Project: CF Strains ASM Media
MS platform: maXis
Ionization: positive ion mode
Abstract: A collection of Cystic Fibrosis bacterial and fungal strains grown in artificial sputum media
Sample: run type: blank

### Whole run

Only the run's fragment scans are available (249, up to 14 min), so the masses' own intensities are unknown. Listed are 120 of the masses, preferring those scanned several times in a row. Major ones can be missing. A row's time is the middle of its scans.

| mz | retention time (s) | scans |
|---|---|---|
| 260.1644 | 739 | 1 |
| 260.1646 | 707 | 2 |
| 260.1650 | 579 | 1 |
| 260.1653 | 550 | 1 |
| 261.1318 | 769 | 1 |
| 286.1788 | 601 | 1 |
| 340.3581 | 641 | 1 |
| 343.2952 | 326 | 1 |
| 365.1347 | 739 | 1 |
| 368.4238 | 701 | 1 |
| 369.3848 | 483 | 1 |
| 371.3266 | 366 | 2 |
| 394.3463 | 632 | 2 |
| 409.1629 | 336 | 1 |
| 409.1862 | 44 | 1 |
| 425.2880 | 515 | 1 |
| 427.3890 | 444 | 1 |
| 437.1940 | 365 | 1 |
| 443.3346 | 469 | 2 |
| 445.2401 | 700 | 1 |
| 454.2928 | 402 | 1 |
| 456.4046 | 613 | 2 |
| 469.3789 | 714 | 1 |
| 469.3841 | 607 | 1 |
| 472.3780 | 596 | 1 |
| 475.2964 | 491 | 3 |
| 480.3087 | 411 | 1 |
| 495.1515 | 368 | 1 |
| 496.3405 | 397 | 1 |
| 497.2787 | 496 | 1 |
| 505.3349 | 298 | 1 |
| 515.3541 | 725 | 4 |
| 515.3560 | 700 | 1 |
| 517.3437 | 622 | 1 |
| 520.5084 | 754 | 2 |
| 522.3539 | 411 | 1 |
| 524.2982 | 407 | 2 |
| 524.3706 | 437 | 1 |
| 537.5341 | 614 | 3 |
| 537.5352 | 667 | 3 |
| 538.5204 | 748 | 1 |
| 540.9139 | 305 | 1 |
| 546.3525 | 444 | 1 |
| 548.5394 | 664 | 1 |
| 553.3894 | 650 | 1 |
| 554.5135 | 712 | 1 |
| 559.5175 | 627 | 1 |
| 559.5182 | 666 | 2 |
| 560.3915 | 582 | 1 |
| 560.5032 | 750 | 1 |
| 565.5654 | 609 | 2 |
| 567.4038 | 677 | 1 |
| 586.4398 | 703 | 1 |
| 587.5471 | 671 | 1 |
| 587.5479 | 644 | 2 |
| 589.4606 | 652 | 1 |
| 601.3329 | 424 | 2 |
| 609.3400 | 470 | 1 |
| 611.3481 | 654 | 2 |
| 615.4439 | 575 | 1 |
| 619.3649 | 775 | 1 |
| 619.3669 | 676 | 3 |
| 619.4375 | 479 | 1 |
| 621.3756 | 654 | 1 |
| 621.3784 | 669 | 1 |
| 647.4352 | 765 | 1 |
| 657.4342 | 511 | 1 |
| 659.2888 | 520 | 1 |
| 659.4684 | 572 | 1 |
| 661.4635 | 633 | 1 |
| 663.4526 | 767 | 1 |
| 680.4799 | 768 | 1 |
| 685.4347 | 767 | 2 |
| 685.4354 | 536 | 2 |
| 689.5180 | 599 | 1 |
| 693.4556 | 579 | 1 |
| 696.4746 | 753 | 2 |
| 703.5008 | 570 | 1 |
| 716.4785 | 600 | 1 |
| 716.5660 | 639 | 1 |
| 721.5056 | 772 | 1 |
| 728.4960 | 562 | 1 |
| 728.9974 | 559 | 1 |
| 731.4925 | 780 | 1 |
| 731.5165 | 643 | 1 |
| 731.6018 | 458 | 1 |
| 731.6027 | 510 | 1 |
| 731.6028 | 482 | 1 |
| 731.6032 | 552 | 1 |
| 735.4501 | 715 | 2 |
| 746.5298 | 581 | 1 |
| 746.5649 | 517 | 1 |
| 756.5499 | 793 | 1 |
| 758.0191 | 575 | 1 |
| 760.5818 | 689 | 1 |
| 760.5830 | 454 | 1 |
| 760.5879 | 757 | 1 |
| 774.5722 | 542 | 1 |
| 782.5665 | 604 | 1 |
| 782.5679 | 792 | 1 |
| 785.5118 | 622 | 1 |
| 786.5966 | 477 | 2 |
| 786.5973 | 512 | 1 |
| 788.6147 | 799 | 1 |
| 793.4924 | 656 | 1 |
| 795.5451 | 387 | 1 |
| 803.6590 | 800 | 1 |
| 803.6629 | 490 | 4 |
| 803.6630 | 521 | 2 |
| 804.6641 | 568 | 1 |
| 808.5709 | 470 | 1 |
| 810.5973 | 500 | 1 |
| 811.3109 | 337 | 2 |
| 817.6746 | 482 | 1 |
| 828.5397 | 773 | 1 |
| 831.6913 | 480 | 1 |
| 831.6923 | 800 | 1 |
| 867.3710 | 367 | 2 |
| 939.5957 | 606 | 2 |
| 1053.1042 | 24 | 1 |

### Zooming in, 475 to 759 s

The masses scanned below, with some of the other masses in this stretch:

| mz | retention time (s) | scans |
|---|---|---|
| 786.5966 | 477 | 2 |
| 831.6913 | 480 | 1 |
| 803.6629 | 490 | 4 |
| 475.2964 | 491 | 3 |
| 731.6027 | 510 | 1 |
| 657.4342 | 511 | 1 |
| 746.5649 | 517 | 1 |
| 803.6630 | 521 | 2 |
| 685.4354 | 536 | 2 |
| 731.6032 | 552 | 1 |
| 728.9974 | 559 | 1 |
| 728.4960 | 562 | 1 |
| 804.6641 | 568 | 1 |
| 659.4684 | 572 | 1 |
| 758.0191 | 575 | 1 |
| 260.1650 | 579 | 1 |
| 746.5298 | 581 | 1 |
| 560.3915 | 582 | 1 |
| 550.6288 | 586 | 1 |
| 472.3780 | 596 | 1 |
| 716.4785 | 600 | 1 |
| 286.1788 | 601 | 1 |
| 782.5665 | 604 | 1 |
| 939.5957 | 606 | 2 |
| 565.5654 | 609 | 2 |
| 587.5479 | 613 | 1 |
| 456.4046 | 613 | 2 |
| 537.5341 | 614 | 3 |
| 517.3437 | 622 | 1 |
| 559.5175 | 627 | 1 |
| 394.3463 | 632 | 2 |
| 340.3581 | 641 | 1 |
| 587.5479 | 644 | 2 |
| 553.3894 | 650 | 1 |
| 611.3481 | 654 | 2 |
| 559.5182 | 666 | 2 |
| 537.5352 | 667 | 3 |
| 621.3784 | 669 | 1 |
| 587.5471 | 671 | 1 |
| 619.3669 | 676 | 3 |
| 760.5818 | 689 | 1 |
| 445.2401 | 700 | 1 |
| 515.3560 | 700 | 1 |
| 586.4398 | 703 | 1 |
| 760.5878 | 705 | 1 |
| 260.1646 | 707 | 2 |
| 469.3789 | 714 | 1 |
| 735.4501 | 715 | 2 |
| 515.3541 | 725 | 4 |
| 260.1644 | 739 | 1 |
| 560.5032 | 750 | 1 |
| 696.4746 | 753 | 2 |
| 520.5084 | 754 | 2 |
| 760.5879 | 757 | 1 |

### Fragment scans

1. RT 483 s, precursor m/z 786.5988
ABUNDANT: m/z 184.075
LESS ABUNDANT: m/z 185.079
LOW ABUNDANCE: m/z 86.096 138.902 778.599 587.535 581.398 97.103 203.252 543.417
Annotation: Ion formula C44H85NO8P+; adduct and structure open.
Annotated peaks: 543.417: C31H60O5P+ | 86.096: C5H12N+

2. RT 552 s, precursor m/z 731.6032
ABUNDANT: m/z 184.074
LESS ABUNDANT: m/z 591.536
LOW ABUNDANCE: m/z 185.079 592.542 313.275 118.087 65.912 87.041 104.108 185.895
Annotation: SM 36:1;O2, C41H83N2O6P, [M+H]+; sphingomyelin by its class-specific fragments.
Annotated peaks: 118.087: C5H12NO2+ | 104.108: C5H14NO+

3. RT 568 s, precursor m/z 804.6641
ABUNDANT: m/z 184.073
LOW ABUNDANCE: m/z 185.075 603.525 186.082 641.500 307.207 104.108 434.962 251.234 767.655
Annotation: Ion formula probably C45H92N2O7P+. What was isolated is the M+1 isotope of that ion.

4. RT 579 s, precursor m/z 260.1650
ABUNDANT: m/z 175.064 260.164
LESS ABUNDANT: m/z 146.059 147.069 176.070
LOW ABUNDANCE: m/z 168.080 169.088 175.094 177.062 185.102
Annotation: [M+H]+ of C16H21NO2; best candidate, uncertain: 2-heptyl-3-hydroxy-4(1H)-Quinolone, CCCCCCCc1nc2ccccc2c(O)c1O. Class: Quinolines and derivatives.
Annotated peaks: 260.164: C16H22NO2+ precursor | 176.070: C10H10NO2+ (loss of C6H12) | 146.059: C9H8NO+
Chance of each structure for C16H21NO2 [M+H]+: 2-heptyl-3-hydroxy-4(1H)-Quinolone, CCCCCCCc1nc2ccccc2c(O)c1O: 0.52 | none of these: 0.48

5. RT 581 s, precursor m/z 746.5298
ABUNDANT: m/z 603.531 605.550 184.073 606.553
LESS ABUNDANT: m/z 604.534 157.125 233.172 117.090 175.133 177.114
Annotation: No annotation.

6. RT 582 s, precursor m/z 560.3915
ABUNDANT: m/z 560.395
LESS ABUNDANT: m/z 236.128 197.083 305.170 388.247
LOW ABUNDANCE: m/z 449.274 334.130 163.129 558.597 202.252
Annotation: Ion formula probably C31H55NNaO6+. This scan alone may not settle the call.

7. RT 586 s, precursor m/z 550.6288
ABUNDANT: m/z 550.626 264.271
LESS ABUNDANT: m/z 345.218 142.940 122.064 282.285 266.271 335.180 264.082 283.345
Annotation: Ion formula probably C38H80N+. Some main peaks are unassigned, so the spectrum may be mixed.

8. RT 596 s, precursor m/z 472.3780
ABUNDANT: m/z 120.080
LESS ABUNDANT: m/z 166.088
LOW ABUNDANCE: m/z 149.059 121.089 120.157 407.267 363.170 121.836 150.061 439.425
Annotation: Ion formula C30H50NO3+; adduct and structure open.

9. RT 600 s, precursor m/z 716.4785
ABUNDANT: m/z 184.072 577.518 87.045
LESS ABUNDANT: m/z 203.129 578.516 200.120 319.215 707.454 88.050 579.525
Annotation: Small ions: 87.045 C4H7O2+.

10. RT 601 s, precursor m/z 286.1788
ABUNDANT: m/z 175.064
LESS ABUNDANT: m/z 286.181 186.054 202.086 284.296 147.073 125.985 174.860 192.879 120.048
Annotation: Ion formula probably C18H24NO2+. Some main peaks are unassigned, so the spectrum may be mixed.

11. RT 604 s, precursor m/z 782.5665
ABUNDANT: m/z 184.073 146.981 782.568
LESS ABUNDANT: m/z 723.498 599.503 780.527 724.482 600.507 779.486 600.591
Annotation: Ion formula probably C42H82NNaO8P+. Class: Glycerophospholipids.
Annotated peaks: 782.568: C42H82NNaO8P+ precursor | 723.498: C39H73NaO8P+ (loss of C3H9N) | 600.591: C37H78NO4+ | 146.981: C2H5NaO4P+

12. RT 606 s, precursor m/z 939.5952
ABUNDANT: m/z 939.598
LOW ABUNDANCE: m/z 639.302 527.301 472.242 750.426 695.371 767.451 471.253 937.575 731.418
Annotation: Ion formula probably C56H84NaO10+. This ion alone may not settle the call.
Annotated peaks: 939.598: C56H84NaO10+ precursor | 767.451: C46H64NaO8+ | 695.371: C38H56NaO10+

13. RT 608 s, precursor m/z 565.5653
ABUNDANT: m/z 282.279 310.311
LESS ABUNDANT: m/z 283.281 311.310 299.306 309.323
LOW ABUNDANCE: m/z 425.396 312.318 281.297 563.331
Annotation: Tentatively N-[2-(hexadecanoylamino)ethyl]octadecanamide, CCCCCCCCCCCCCCCCCC(=O)NCCNC(=O)CCCCCCCCCCCCCCC or a related isomer (C36H72N2O2, [M+H]+). This scan alone may not settle the call.
Annotated peaks: 310.311: C20H40NO+ | 299.306: C18H39N2O+ | 282.279: C18H36NO+ | 281.297: C18H37N2+

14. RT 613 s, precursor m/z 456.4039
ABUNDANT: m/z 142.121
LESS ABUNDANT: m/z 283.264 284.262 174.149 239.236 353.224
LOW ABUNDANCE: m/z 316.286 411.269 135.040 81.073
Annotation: Ion formula probably C27H54NO4+.
Annotated peaks: 316.286: C18H38NO3+ | 283.264: C18H35O2+ | 239.236: C16H31O+ | 174.149: C9H20NO2+ | 142.121: C8H16NO+

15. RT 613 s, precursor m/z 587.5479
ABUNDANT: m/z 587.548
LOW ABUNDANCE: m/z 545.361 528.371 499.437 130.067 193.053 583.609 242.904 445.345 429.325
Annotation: Comes out with scan 13, and together they fit one molecule, C36H72N2O2, as [M+H]+ there and [M+Na]+ here. That would make the ion C36H72N2NaO2+.

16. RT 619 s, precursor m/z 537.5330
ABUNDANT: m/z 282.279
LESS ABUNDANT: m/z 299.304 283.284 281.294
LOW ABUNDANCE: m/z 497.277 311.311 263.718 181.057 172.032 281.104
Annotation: Ion formula probably C34H69N2O2+. This scan alone may not settle the call.
Annotated peaks: 299.304: C18H39N2O+ | 282.279: C18H36NO+ | 281.294: C18H37N2+
Chance of each structure for C34H68N2O2 [M+H]+: N-[2-(hexadecanoylamino)ethyl]hexadecanamide, CCCCCCCCCCCCCCCC(=O)NCCNC(=O)CCCCCCCCCCCCCCC: 0.21 | 2-hexyl-N-[2-(2-hexyldecanoylamino)ethyl]decanamide, CCCCCCCCC(CCCCCC)C(=O)NCCNC(=O)C(CCCCCC)CCCCCCCC: 0.03 | none of these: 0.76

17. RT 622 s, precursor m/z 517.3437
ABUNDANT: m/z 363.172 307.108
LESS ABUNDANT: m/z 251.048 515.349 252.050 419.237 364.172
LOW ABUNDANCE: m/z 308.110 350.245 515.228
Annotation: C31H50O4P+; most likely C31H49O4P as [M+H]+. No structure assigned. This scan alone may not settle the call.
Annotated peaks: 419.237: C24H36O4P+ (loss of C7H14) | 363.172: C20H28O4P+ | 307.108: C16H20O4P+
Chance of each structure for C31H49O4P [M+H]+: CC(C)OP(=O)(Oc1ccc(C(C)(C)C)cc1C(C)(C)C)Oc1ccc(C(C)(C)C)cc1C(C)(C)C (in silico): 0.13 | CCCOP(=O)(Oc1ccc(C(C)(C)C)cc1C(C)(C)C)Oc1ccc(C(C)(C)C)cc1C(C)(C)C (in silico): 0.06 | none of these: 0.81

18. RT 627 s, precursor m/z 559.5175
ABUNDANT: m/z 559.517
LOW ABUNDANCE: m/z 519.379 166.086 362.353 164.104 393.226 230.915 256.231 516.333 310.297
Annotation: Ion formula probably C34H68N2NaO2+. This ion alone may not settle the call.

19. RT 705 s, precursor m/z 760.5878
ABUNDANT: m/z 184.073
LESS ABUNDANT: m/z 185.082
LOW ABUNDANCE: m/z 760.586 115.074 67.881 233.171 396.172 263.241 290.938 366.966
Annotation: Fragments are those of a phosphatidylcholine. Mass fits PC 34:1, C42H82NO8P, as [M+H]+. Only the total of carbons and double bonds is known.
Annotated peaks: 760.586: C42H83NO8P+ precursor | 185.082: C9H13O4+

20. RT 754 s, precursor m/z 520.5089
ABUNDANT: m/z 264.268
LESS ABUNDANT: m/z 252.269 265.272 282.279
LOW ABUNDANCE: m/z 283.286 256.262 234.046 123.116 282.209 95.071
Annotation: Level 3: Cer 18:1;O2/16:0 | C34H67NO3 | [M+H-H2O]+.
Annotated peaks: 282.279: C18H36NO+ | 264.268: C18H34N+ | 256.262: C16H34NO+ | 252.269: C17H34N+ | 123.116: C9H15+

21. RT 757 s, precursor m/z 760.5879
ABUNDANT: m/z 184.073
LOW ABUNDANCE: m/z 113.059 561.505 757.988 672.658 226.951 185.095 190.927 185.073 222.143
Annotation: [M+H]+ of PC 34:1, C42H82NO8P (rule-based lipid annotation).
Annotated peaks: 113.059: C6H9O2+

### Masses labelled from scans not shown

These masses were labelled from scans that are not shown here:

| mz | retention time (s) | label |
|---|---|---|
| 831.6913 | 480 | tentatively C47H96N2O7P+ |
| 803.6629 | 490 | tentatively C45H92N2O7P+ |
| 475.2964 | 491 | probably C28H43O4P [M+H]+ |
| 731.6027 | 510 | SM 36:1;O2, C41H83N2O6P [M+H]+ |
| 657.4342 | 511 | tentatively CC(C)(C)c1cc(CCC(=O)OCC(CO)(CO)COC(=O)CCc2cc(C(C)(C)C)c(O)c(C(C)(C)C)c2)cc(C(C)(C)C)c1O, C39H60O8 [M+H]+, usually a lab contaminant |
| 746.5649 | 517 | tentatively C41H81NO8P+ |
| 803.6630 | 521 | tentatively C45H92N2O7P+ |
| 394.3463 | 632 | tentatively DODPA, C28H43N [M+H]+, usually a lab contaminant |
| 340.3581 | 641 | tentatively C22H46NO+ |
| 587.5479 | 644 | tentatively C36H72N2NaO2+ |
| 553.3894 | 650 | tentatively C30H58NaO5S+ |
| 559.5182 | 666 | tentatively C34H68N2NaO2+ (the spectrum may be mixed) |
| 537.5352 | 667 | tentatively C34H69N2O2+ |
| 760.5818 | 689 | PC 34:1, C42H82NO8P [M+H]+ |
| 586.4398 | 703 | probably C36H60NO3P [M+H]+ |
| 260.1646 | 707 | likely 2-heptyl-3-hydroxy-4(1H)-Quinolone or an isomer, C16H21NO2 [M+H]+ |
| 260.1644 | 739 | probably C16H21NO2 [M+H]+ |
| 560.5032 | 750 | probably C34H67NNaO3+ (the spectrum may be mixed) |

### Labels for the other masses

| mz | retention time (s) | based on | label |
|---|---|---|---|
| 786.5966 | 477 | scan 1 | C44H85NO8P+ |
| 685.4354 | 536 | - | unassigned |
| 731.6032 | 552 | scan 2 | SM 36:1;O2, C41H83N2O6P [M+H]+ |
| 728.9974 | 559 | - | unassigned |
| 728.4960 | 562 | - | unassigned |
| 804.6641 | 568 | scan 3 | perhaps an isotope peak of C45H92N2O7P+ |
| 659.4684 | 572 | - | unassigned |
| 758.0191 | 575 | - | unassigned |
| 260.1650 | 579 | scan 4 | tentatively 2-heptyl-3-hydroxy-4(1H)-Quinolone, C16H21NO2 [M+H]+ |
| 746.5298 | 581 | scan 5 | unassigned |
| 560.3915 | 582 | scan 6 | tentatively C31H55NNaO6+ |
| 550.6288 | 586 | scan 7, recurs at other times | tentatively C38H80N+ (the spectrum may be mixed) (perhaps background, or a peak's tail) |
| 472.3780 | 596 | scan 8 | probably C30H50NO3+ |
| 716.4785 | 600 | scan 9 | unassigned |
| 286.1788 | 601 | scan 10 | tentatively C18H24NO2+ (the spectrum may be mixed) |
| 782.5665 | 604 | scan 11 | tentatively C42H82NNaO8P+ |
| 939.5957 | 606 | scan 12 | tentatively C56H84NaO10+ |
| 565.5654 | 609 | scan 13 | tentatively N-[2-(hexadecanoylamino)ethyl]octadecanamide or an isomer, C36H72N2O2 [M+H]+, usually a lab contaminant |
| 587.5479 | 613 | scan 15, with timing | probably [M+Na]+ of the molecule that gives 565.5654 (tentatively N-[2-(hexadecanoylamino)ethyl]octadecanamide or an isomer), usually a lab contaminant |
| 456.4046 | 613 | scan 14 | tentatively C27H54NO4+ |
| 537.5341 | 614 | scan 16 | tentatively C34H69N2O2+ |
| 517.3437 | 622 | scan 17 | probably C31H49O4P [M+H]+ |
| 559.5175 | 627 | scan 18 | tentatively C34H68N2NaO2+ |
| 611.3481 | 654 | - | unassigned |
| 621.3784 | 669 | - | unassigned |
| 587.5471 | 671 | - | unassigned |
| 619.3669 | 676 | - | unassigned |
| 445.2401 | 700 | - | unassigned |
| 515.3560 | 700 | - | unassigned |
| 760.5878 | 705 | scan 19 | PC 34:1, C42H82NO8P [M+H]+ |
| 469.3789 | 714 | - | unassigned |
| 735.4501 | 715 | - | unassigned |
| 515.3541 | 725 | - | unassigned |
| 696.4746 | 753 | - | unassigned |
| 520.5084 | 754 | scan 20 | Cer 18:1;O2/16:0, C34H67NO3 [M+H-H2O]+ |
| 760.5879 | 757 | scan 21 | PC 34:1, C42H82NO8P [M+H]+ |

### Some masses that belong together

- At 609 s, 2 masses probably come from one molecule, tentatively N-[2-(hexadecanoylamino)ethyl]octadecanamide or an isomer (C36H72N2O2), usually a lab contaminant: 565.5654 [M+H]+ and 587.5479 [M+Na]+.